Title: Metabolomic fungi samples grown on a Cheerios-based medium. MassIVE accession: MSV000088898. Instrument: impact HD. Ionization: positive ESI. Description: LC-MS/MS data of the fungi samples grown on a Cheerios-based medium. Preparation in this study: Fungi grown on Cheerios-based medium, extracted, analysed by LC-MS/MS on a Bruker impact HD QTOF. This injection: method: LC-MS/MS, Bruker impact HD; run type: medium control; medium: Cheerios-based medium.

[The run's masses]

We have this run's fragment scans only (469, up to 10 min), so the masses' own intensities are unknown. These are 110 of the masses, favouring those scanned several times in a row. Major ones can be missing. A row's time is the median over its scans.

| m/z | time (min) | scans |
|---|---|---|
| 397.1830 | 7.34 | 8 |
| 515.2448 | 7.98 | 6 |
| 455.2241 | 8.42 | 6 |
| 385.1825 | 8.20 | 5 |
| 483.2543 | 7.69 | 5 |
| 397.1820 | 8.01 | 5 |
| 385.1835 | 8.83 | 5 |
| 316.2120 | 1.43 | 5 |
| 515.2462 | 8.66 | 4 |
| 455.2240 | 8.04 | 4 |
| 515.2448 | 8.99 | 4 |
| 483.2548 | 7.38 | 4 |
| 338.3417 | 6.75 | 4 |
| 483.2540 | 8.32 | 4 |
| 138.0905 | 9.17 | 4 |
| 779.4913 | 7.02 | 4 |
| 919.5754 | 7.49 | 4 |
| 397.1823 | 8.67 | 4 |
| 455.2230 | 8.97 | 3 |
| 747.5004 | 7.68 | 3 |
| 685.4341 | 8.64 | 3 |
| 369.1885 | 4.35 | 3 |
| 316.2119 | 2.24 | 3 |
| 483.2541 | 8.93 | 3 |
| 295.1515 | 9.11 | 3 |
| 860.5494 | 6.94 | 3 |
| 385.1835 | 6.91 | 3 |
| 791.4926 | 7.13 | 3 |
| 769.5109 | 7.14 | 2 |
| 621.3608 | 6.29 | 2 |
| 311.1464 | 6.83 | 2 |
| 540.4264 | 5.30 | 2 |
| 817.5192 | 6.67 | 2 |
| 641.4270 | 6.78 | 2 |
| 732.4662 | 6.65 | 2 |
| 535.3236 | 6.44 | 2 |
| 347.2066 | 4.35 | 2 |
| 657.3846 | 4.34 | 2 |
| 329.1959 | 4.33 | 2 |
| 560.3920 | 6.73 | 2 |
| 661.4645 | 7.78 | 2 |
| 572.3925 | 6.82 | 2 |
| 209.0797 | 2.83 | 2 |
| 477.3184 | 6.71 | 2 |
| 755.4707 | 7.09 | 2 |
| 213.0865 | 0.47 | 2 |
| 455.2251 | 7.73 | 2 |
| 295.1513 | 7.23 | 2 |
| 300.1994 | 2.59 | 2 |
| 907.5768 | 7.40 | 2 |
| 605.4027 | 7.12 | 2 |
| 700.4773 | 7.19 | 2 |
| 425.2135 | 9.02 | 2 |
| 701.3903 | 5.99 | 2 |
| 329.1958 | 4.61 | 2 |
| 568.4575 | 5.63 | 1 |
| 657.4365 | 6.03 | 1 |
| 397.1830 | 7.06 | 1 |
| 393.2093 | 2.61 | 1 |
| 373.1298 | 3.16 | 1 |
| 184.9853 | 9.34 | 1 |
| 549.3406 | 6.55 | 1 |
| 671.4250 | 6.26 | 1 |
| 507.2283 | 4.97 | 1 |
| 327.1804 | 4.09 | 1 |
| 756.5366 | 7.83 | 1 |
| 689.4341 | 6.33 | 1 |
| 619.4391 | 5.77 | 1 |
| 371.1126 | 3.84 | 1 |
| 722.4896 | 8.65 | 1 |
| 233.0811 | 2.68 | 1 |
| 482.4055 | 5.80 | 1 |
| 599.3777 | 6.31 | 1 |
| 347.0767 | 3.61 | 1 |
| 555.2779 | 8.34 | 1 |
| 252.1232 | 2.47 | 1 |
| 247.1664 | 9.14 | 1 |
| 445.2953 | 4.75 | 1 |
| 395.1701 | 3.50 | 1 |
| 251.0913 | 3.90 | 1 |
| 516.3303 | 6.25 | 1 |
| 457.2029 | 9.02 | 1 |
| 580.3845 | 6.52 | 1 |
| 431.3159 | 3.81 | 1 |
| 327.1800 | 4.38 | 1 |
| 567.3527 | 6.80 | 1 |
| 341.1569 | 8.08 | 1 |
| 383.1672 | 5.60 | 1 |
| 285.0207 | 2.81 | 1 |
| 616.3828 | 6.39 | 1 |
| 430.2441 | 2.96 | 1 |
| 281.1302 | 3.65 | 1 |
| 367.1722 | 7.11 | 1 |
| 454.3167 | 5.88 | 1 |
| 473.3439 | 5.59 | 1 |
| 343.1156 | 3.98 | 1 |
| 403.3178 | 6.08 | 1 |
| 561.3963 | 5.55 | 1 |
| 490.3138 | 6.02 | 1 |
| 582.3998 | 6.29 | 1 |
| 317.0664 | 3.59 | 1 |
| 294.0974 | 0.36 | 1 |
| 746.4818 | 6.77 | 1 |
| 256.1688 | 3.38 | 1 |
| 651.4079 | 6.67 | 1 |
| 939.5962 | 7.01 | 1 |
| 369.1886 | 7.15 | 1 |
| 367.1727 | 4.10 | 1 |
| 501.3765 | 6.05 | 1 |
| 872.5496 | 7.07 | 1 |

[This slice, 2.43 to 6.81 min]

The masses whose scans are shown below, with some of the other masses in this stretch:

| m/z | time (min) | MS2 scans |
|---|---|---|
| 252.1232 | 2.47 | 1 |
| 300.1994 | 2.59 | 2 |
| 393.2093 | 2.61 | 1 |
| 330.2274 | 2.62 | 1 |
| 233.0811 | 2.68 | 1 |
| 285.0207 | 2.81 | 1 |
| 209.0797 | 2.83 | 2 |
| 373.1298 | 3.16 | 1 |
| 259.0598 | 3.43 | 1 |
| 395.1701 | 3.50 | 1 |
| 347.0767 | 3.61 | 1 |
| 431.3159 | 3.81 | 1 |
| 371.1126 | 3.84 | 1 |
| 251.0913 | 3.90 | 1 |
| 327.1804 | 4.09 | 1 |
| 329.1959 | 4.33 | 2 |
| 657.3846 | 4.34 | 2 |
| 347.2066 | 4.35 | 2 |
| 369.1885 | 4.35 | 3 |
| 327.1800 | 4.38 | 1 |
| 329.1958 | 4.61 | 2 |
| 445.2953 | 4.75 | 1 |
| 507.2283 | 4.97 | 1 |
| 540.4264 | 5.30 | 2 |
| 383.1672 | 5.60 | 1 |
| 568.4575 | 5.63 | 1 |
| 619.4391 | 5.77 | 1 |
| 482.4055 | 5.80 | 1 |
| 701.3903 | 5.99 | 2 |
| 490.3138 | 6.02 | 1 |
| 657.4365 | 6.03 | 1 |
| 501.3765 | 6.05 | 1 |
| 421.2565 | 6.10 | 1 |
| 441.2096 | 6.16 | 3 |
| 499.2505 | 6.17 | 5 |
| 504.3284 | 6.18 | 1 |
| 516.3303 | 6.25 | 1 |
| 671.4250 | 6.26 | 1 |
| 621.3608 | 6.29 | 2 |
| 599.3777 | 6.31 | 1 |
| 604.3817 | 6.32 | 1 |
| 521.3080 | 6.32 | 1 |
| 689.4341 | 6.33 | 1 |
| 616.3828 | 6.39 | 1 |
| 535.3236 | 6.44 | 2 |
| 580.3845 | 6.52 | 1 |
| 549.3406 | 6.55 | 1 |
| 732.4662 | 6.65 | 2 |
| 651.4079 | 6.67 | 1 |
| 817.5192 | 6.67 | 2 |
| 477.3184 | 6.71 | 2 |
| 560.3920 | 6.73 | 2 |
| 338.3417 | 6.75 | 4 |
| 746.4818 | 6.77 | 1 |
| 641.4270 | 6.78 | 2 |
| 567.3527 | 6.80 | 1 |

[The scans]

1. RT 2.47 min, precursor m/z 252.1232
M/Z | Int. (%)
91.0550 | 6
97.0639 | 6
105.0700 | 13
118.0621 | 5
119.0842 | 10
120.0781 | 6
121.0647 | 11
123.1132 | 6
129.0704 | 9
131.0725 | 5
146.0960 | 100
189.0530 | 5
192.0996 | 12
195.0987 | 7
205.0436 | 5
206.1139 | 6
Likely formula C13H17NO4 ([M+H]+, ion C13H18NO4+).
Candidates for C13H17NO4 [M+H]+, with the chance of each:
1-methyl hydrogen 3-phenyl-2(s),2'(s)-iminodipropionate, COC(=O)C(Cc1ccccc1)NC(C)C(=O)O (24%)
none of these (76%)
Peak formulas, by exact mass:
189.0530 = C11H9O3+
146.0960 = C10H12N+ (loss of C3H6O4)
129.0704 = C10H9+ (loss of C3H9NO4)
121.0647 = C8H9O+ (loss of C5H9NO3)
119.0842 = C9H11+ (loss of C4H7NO4)
105.0700 = C8H9+ (loss of C5H9NO4)
97.0639 = C6H9O+ (loss of C7H9NO3)

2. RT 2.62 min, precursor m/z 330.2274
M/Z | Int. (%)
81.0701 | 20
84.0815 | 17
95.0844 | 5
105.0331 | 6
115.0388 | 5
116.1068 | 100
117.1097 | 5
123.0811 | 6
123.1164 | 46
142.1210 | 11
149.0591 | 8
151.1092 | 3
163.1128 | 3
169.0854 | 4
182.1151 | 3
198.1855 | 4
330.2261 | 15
Likely formula C17H31NO5 ([M+H]+, ion C17H32NO5+).
Candidates for C17H31NO5 [M+H]+, with the chance of each:
COCCN1C(C)(C)CC(OC(=O)CCCC(=O)O)CC1(C)C (in silico) (9%)
COCCN1C(C)(C)CC(OC(=O)CCC(=O)OC)CC1(C)C (in silico) (6%)
none of these (85%)
Peak formulas, by exact mass:
330.2261 = C17H32NO5+ precursor
149.0591 = C9H9O2+
123.1164 = C9H15+
116.1068 = C6H14NO+
115.0388 = C5H7O3+
105.0331 = C7H5O+
95.0844 = C7H11+
84.0815 = C5H10N+
81.0701 = C6H9+

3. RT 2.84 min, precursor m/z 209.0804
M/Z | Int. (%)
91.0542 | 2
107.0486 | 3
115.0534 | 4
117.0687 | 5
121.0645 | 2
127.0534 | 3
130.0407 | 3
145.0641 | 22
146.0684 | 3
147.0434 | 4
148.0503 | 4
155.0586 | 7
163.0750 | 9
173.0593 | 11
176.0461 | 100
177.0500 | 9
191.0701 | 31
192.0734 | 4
Likely formula C11H12O4 ([M+H]+, ion C11H13O4+).
Peak formulas, by exact mass:
191.0701 = C11H11O3+ (loss of H2O)
176.0461 = C10H8O3+•
173.0593 = C11H9O2+ (loss of 2 H2O)
163.0750 = C10H11O2+ (loss of CH2O2)
147.0434 = C9H7O2+ (loss of C2H6O2)
145.0641 = C10H9O+ (loss of CH2O2 + H2O)
117.0687 = C9H9+ (loss of C2H4O4)
115.0534 = C9H7+ (loss of C2H6O4)

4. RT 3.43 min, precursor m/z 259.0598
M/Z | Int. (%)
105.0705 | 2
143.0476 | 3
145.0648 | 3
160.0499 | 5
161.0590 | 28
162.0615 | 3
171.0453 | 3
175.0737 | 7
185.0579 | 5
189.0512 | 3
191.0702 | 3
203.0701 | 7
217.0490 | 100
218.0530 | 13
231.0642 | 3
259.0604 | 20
Likely formula C14H10O5 ([M+H]+, ion C14H11O5+).
Peak formulas, by exact mass:
259.0604 = C14H11O5+ precursor
217.0490 = C12H9O4+ (loss of C2H2O)
203.0701 = C12H11O3+ (loss of C2O2)
161.0590 = C10H9O2+ (loss of C4H2O3)

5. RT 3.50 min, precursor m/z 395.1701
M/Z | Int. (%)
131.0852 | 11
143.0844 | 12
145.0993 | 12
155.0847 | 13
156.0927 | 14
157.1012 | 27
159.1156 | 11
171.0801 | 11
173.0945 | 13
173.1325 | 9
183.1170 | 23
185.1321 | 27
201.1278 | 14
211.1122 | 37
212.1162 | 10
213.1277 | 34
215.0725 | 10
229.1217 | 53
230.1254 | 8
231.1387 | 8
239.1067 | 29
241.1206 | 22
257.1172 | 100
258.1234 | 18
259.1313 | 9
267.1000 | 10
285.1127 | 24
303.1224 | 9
Likely formula C20H26O8 ([M+H]+, ion C20H27O8+).
Candidates for C20H26O8 [M+H]+, with the chance of each:
C=C1CC2OC(=O)C(C)C2C(CC(=O)O)(C(=O)OC)C1CCC(C)=CC(=O)O (12%)
pseudolaric acid B3, COC(=O)C1=CCC23CCC(C(C)(CCC(=O)O)OC2=O)C3(OC(C)=O)CC1 (11%)
none of these (77%)
Peak formulas, by exact mass:
303.1224 = C17H19O5+ (loss of C3H8O3)
285.1127 = C17H17O4+
267.1000 = C17H15O3+
259.1313 = C16H19O3+ (loss of C4H8O5)
257.1172 = C16H17O3+ (loss of C4H10O5)
241.1206 = C16H17O2+ (loss of C4H10O6)
229.1217 = C15H17O2+ (loss of C5H10O6)
213.1277 = C15H17O+ (loss of C5H10O7)
211.1122 = C15H15O+ (loss of C5H12O7)
201.1278 = C14H17O+ (loss of C6H10O7)
185.1321 = C14H17+
183.1170 = C14H15+
173.1325 = C13H17+
171.0801 = C12H11O+
159.1156 = C12H15+
157.1012 = C12H13+
156.0927 = C12H12+•
155.0847 = C12H11+
143.0844 = C11H11+
131.0852 = C10H11+

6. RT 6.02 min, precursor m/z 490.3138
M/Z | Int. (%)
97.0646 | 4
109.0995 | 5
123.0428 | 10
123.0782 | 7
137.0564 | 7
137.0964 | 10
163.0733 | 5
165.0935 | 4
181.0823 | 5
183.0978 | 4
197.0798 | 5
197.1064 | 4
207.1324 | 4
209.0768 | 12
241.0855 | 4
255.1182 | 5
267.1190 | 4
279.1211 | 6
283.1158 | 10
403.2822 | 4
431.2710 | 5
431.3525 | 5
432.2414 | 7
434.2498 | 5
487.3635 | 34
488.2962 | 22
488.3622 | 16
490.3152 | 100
Mass differences fit C4H8 to 434.2498. Small ions: 137.0964 C9H13O+, 97.0646 C6H9O+. Formula: undetermined. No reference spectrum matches.

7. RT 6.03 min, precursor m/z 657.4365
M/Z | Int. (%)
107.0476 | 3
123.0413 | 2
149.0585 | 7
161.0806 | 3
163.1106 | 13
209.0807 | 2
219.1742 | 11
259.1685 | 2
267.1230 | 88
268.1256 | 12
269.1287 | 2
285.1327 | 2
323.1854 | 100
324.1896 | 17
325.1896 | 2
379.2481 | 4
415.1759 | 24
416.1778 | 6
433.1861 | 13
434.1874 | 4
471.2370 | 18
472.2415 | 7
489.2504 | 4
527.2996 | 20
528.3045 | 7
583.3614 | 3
Tentatively CC(C)(C)c1cc(CCC(=O)OCC(CO)(CO)COC(=O)CCc2cc(C(C)(C)C)c(O)c(C(C)(C)C)c2)cc(C(C)(C)C)c1O (C39H60O8, [M+H]+).
Candidates for C39H60O8 [M+H]+, with the chance of each:
CC(C)(C)c1cc(CCC(=O)OCC(CO)(CO)COC(=O)CCc2cc(C(C)(C)C)c(O)c(C(C)(C)C)c2)cc(C(C)(C)C)c1O (65%)
CC(C)(C)c1cc(CCC(=O)OCC(C)(COC(=O)CCc2cc(C(C)(C)C)c(O)c(C(C)(C)C)c2)C(O)O)cc(C(C)(C)C)c1O (7%)
none of these (28%)
Peak formulas, by exact mass:
527.2996 = C31H43O7+ (loss of C8H18O)
471.2370 = C27H35O7+ (loss of C12H26O)
433.1861 = C23H29O8+
415.1759 = C23H27O7+
323.1854 = C18H27O5+
267.1230 = C14H19O5+
219.1742 = C15H23O+
163.1106 = C11H15O+
149.0585 = C9H9O2+

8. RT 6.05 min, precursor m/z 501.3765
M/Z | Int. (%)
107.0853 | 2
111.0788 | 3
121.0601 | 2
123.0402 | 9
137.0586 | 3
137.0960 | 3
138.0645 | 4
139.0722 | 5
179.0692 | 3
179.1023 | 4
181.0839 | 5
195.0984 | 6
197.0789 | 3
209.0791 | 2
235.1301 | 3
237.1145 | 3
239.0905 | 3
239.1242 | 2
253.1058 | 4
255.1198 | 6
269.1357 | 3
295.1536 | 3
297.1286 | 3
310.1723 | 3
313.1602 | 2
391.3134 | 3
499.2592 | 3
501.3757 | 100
Small ions: 137.0960 C9H13O+, 107.0853 C8H11+. Formula: undetermined. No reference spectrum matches.

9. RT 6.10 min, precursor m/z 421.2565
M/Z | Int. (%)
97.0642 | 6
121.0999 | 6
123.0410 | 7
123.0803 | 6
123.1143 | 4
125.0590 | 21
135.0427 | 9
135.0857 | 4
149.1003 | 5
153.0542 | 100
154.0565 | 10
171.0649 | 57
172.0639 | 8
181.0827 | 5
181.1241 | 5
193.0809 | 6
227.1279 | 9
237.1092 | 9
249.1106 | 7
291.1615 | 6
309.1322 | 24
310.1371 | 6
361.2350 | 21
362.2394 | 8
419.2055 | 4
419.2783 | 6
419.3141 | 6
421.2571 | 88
Best ion formula, uncertain: C22H38NaO6+.
Peak formulas, by exact mass:
421.2571 = C22H38NaO6+ precursor
361.2350 = C20H34NaO4+ (loss of C2H4O2)
227.1279 = C12H19O4+ (loss of C10H19NaO2)
171.0649 = C8H11O4+
153.0542 = C8H9O3+
135.0427 = C8H7O2+
125.0590 = C7H9O2+
123.0803 = C8H11O+
121.0999 = C9H13+
97.0642 = C6H9O+

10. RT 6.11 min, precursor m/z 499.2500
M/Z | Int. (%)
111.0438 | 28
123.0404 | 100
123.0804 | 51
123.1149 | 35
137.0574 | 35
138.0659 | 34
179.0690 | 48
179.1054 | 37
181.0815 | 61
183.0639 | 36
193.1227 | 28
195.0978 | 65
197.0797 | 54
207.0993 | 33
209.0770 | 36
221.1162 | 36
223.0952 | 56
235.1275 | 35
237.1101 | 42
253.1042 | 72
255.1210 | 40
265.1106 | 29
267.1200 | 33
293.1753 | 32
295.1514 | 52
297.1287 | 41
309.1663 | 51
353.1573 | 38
Small ions: 123.0804 C8H11O+, 111.0438 C6H7O2+. Formula: undetermined. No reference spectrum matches.

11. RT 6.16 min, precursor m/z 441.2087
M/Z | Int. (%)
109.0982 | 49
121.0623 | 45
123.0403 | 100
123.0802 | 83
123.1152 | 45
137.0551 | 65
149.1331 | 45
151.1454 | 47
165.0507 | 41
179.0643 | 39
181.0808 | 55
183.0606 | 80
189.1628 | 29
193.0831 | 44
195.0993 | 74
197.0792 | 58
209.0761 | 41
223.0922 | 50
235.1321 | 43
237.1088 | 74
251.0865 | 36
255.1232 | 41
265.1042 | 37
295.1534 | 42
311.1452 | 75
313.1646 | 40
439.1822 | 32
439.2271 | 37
Likely formula C20H34O9 ([M+Na]+, ion C20H34NaO9+). This scan alone may not settle the call.
Peak formulas, by exact mass:
313.1646 = C16H25O6+ (loss of C4H9NaO3)
311.1452 = C14H24NaO6+ (loss of C6H10O3)
295.1534 = C16H23O5+
265.1042 = C12H18NaO5+ (loss of C8H16O4)
235.1321 = C14H19O3+
223.0922 = C10H16NaO4+
193.0831 = C9H14NaO3+
189.1628 = C14H21+
165.0507 = C7H10NaO3+
123.0802 = C8H11O+
121.0623 = C6H10NaO+

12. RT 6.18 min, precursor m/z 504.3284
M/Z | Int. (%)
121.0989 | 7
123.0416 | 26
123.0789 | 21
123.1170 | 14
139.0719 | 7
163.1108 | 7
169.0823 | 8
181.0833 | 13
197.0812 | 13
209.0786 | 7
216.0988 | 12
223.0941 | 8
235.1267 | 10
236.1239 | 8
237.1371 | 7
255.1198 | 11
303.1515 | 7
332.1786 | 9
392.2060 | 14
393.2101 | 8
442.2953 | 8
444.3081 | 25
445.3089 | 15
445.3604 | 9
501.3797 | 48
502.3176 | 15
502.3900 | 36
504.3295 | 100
Best ion formula, uncertain: C27H47NNaO6+. This scan alone may not settle the call.

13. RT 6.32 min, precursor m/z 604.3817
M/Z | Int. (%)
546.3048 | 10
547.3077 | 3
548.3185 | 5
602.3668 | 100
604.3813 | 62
Formula candidates: C32H55NNaO8+, score 0.30. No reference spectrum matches.

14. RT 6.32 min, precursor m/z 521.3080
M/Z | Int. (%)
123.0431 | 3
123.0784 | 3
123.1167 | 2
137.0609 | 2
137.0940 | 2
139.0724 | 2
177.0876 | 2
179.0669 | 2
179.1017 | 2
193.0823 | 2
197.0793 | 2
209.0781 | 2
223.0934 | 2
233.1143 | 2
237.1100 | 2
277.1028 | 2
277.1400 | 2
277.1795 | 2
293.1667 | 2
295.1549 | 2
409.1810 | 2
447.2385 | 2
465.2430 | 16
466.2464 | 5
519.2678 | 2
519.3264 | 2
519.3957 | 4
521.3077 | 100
Likely formula C27H46O8 ([M+Na]+, ion C27H46NaO8+). This scan alone may not settle the call.
Peak formulas, by exact mass:
521.3077 = C27H46NaO8+ precursor
465.2430 = C23H38NaO8+ (loss of C4H8)
409.1810 = C19H30NaO8+ (loss of C8H16)
277.1795 = C17H25O3+
277.1400 = C14H22NaO4+
277.1028 = C13H18NaO5+
233.1143 = C12H18NaO3+
223.0934 = C10H16NaO4+
193.0823 = C9H14NaO3+
179.0669 = C8H12NaO3+
177.0876 = C9H14NaO2+
139.0724 = C6H12NaO2+
137.0940 = C7H14NaO+
123.1167 = C9H15+
123.0784 = C6H12NaO+

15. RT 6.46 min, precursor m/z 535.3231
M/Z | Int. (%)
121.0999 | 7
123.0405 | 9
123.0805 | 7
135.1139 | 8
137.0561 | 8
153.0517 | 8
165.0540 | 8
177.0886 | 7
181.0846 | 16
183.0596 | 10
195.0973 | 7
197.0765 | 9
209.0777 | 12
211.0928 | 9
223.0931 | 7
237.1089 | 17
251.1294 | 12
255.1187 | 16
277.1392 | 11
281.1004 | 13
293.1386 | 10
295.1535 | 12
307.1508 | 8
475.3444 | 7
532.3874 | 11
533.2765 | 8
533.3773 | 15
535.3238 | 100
Best ion formula, uncertain: C28H48NaO8+. This scan alone may not settle the call.
Peak formulas, by exact mass:
535.3238 = C28H48NaO8+ precursor
307.1508 = C15H24NaO5+
295.1535 = C16H23O5+
293.1386 = C16H21O5+
281.1004 = C14H17O6+
277.1392 = C14H22NaO4+
223.0931 = C10H16NaO4+
211.0928 = C9H16NaO4+
177.0886 = C9H14NaO2+
165.0540 = C9H9O3+
153.0517 = C6H10NaO3+
123.0805 = C8H11O+
121.0999 = C9H13+

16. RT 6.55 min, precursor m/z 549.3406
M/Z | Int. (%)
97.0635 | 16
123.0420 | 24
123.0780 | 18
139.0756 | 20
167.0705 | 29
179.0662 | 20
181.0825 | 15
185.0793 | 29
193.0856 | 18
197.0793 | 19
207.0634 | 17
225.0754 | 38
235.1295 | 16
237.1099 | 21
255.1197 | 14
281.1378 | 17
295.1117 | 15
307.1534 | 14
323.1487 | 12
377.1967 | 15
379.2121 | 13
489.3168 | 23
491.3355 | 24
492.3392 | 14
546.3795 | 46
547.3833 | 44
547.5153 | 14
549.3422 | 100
Mass differences fit C2H4O2 to 489.3168. Small ions: 167.0705 C9H11O3+, 139.0756 C8H11O2+. Formula: undetermined. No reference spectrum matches.

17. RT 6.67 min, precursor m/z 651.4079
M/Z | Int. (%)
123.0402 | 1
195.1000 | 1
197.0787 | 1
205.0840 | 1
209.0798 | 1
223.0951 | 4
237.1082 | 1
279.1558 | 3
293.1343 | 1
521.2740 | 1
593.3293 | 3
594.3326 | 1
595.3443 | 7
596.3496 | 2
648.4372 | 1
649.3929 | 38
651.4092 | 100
Mass differences fit C4H8 to 595.3443. Formula candidates: C34H60NaO10+, score 0.16. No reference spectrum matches.

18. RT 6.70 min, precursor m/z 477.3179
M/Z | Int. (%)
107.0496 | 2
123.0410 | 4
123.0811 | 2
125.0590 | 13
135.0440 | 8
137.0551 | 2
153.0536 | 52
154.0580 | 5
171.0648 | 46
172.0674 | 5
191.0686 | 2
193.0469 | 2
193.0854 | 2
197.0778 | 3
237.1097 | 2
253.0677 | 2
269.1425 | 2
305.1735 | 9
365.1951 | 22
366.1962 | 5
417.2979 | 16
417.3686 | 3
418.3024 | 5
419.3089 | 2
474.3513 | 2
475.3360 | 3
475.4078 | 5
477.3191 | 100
Likely formula C26H46O6 ([M+Na]+, ion C26H46NaO6+).
Candidates for C26H46O6 [M+Na]+, with the chance of each:
CCCCC(CC)COC(=O)C1CCC(OC(C)=O)CC1C(=O)OCC(CC)CCCC (in silico) (6%)
CCCCC(CC)COC(=O)C1CC(OC(C)=O)CC(C(=O)OCC(CC)CCCC)C1 (in silico) (4%)
none of these (90%)
Peak formulas, by exact mass:
477.3191 = C26H46NaO6+ precursor
193.0854 = C11H13O3+
193.0469 = C8H10NaO4+
171.0648 = C8H11O4+
153.0536 = C8H9O3+
135.0440 = C8H7O2+
125.0590 = C7H9O2+

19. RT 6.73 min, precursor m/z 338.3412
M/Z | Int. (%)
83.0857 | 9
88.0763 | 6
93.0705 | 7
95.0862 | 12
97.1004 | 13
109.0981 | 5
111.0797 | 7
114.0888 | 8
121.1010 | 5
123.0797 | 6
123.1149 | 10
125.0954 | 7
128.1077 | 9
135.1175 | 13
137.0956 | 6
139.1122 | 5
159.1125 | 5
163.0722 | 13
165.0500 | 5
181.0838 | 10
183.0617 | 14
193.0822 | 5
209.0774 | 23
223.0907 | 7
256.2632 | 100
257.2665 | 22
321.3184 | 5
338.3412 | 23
Likely formula C22H43NO ([M+H]+, ion C22H44NO+). This scan alone may not settle the call.
Peak formulas, by exact mass:
338.3412 = C22H44NO+ precursor
256.2632 = C16H34NO+ (loss of C6H10)
139.1122 = C9H15O+ (loss of C13H29N)
137.0956 = C9H13O+
125.0954 = C8H13O+
123.0797 = C8H11O+
121.1010 = C9H13+
111.0797 = C7H11O+
97.1004 = C7H13+
95.0862 = C7H11+
93.0705 = C7H9+
88.0763 = C4H10NO+
83.0857 = C6H11+

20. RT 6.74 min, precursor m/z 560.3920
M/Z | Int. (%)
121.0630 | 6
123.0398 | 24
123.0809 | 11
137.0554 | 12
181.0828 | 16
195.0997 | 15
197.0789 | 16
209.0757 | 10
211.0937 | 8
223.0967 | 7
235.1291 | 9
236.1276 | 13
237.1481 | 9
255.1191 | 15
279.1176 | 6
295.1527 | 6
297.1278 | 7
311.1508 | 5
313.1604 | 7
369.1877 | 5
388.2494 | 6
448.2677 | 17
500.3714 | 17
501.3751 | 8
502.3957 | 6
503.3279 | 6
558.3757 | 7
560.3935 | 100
Best ion formula, uncertain: C31H55NNaO6+. This scan alone may not settle the call.
Peak formulas, by exact mass:
560.3935 = C31H55NNaO6+ precursor
448.2677 = C23H39NNaO6+ (loss of C8H16)
313.1604 = C14H26NaO6+
295.1527 = C16H23O5+
237.1481 = C14H21O3+
236.1276 = C13H18NO3+
235.1291 = C12H20NaO3+
223.0967 = C12H15O4+
211.0937 = C9H16NaO4+
123.0809 = C8H11O+

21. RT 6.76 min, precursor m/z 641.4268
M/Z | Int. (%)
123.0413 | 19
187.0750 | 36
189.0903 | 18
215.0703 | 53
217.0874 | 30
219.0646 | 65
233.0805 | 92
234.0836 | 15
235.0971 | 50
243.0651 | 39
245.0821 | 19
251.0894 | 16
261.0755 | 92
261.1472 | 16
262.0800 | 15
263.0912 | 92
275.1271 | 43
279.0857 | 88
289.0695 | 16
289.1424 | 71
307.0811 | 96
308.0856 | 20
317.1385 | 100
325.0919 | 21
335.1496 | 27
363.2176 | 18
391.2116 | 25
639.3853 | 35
Best ion formula, uncertain: C35H61O10+. This ion alone may not settle the call.
Peak formulas, by exact mass:
335.1496 = C18H23O6+
325.0919 = C15H17O8+
317.1385 = C18H21O5+
307.0811 = C15H15O7+
289.1424 = C17H21O4+
289.0695 = C15H13O6+
279.0857 = C14H15O6+
275.1271 = C16H19O4+
263.0912 = C14H15O5+
261.1472 = C16H21O3+
261.0755 = C14H13O5+
251.0894 = C13H15O5+
243.0651 = C14H11O4+
233.0805 = C13H13O4+
219.0646 = C12H11O4+
215.0703 = C13H11O3+
189.0903 = C12H13O2+
187.0750 = C12H11O2+

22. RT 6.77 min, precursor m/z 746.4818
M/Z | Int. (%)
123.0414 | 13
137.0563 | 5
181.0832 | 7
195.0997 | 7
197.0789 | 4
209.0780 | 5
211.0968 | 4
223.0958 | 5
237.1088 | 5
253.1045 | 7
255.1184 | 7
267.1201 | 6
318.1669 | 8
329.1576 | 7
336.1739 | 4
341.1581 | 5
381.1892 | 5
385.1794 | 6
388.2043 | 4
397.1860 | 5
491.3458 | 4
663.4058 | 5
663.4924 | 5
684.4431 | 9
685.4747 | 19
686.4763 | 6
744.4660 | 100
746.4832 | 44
Formula candidates: C40H69NNaO10+, score 0.10. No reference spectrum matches.

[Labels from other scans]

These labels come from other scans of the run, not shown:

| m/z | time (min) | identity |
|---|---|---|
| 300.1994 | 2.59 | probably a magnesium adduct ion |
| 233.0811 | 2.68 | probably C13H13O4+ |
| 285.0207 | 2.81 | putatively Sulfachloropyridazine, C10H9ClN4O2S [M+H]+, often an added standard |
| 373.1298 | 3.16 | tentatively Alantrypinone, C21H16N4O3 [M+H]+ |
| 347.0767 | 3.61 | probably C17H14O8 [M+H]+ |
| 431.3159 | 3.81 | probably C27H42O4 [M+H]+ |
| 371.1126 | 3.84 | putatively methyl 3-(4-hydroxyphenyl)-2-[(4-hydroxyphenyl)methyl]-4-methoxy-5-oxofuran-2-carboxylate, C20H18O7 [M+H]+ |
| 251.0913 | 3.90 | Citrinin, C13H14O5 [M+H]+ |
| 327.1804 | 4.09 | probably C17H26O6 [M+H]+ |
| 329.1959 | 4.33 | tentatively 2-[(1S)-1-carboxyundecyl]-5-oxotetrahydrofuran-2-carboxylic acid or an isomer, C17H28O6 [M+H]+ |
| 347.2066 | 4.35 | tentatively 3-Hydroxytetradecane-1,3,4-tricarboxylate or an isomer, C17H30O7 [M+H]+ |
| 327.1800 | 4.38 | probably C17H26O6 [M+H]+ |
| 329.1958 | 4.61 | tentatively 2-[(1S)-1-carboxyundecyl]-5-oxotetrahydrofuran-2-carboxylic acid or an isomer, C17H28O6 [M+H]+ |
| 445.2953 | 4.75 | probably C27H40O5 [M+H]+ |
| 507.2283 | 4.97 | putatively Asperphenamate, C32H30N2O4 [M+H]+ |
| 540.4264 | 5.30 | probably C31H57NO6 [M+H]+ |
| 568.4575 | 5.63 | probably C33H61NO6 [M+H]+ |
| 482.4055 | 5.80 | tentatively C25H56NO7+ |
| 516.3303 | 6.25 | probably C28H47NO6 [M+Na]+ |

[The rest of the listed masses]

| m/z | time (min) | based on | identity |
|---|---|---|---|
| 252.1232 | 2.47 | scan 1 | probably C13H17NO4 [M+H]+ |
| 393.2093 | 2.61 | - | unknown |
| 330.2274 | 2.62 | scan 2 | probably C17H31NO5 [M+H]+ |
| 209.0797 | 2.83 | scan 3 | probably C11H12O4 [M+H]+ |
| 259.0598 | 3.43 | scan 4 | probably C14H10O5 [M+H]+ |
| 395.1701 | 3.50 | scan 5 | probably C20H26O8 [M+H]+ |
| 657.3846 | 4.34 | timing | probably [2M+H]+ of the molecule that gives 329.1959 (C17H28O6) |
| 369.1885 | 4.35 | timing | probably [M+Na]+ of the molecule that gives 347.2066 (tentatively 3-Hydroxytetradecane-1,3,4-tricarboxylate or an isomer) |
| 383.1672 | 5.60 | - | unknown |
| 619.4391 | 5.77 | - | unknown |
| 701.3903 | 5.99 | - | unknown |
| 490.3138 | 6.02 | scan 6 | unknown |
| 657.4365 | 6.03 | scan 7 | tentatively CC(C)(C)c1cc(CCC(=O)OCC(CO)(CO)COC(=O)CCc2cc(C(C)(C)C)c(O)c(C(C)(C)C)c2)cc(C(C)(C)C)c1O, C39H60O8 [M+H]+, usually a lab contaminant |
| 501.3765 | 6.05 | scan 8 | unknown |
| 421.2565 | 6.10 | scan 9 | tentatively C22H38NaO6+ |
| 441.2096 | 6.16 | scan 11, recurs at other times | probably C20H34O9 [M+Na]+ (perhaps background, or a peak's tail) |
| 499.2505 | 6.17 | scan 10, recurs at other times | unknown (perhaps background, or a peak's tail) |
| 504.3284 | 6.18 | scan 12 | tentatively C27H47NNaO6+ |
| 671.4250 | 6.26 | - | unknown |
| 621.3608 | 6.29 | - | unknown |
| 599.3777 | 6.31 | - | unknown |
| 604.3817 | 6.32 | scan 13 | unknown |
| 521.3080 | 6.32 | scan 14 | probably C27H46O8 [M+Na]+ |
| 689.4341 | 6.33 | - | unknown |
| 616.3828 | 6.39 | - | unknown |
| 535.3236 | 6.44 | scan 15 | tentatively C28H48NaO8+ |
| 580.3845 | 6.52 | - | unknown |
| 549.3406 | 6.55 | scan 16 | unknown |
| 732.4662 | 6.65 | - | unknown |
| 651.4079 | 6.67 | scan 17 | unknown |
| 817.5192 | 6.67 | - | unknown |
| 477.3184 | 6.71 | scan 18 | probably C26H46O6 [M+Na]+ |
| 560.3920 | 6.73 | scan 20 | tentatively C31H55NNaO6+ |
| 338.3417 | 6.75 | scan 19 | probably C22H43NO [M+H]+ |
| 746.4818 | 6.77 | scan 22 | unknown |
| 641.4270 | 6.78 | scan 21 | tentatively C35H61O10+ |
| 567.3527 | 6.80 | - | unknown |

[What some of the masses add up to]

- At 4.33 min, 2 masses probably come from one molecule, tentatively 2-[(1S)-1-carboxyundecyl]-5-oxotetrahydrofuran-2-carboxylic acid or an isomer (C17H28O6): 329.1959 [M+H]+ and 657.3846 [2M+H]+.
- At 4.35 min, 2 masses probably come from one molecule, tentatively 3-Hydroxytetradecane-1,3,4-tricarboxylate or an isomer (C17H30O7): 347.2066 [M+H]+ and 369.1885 [M+Na]+.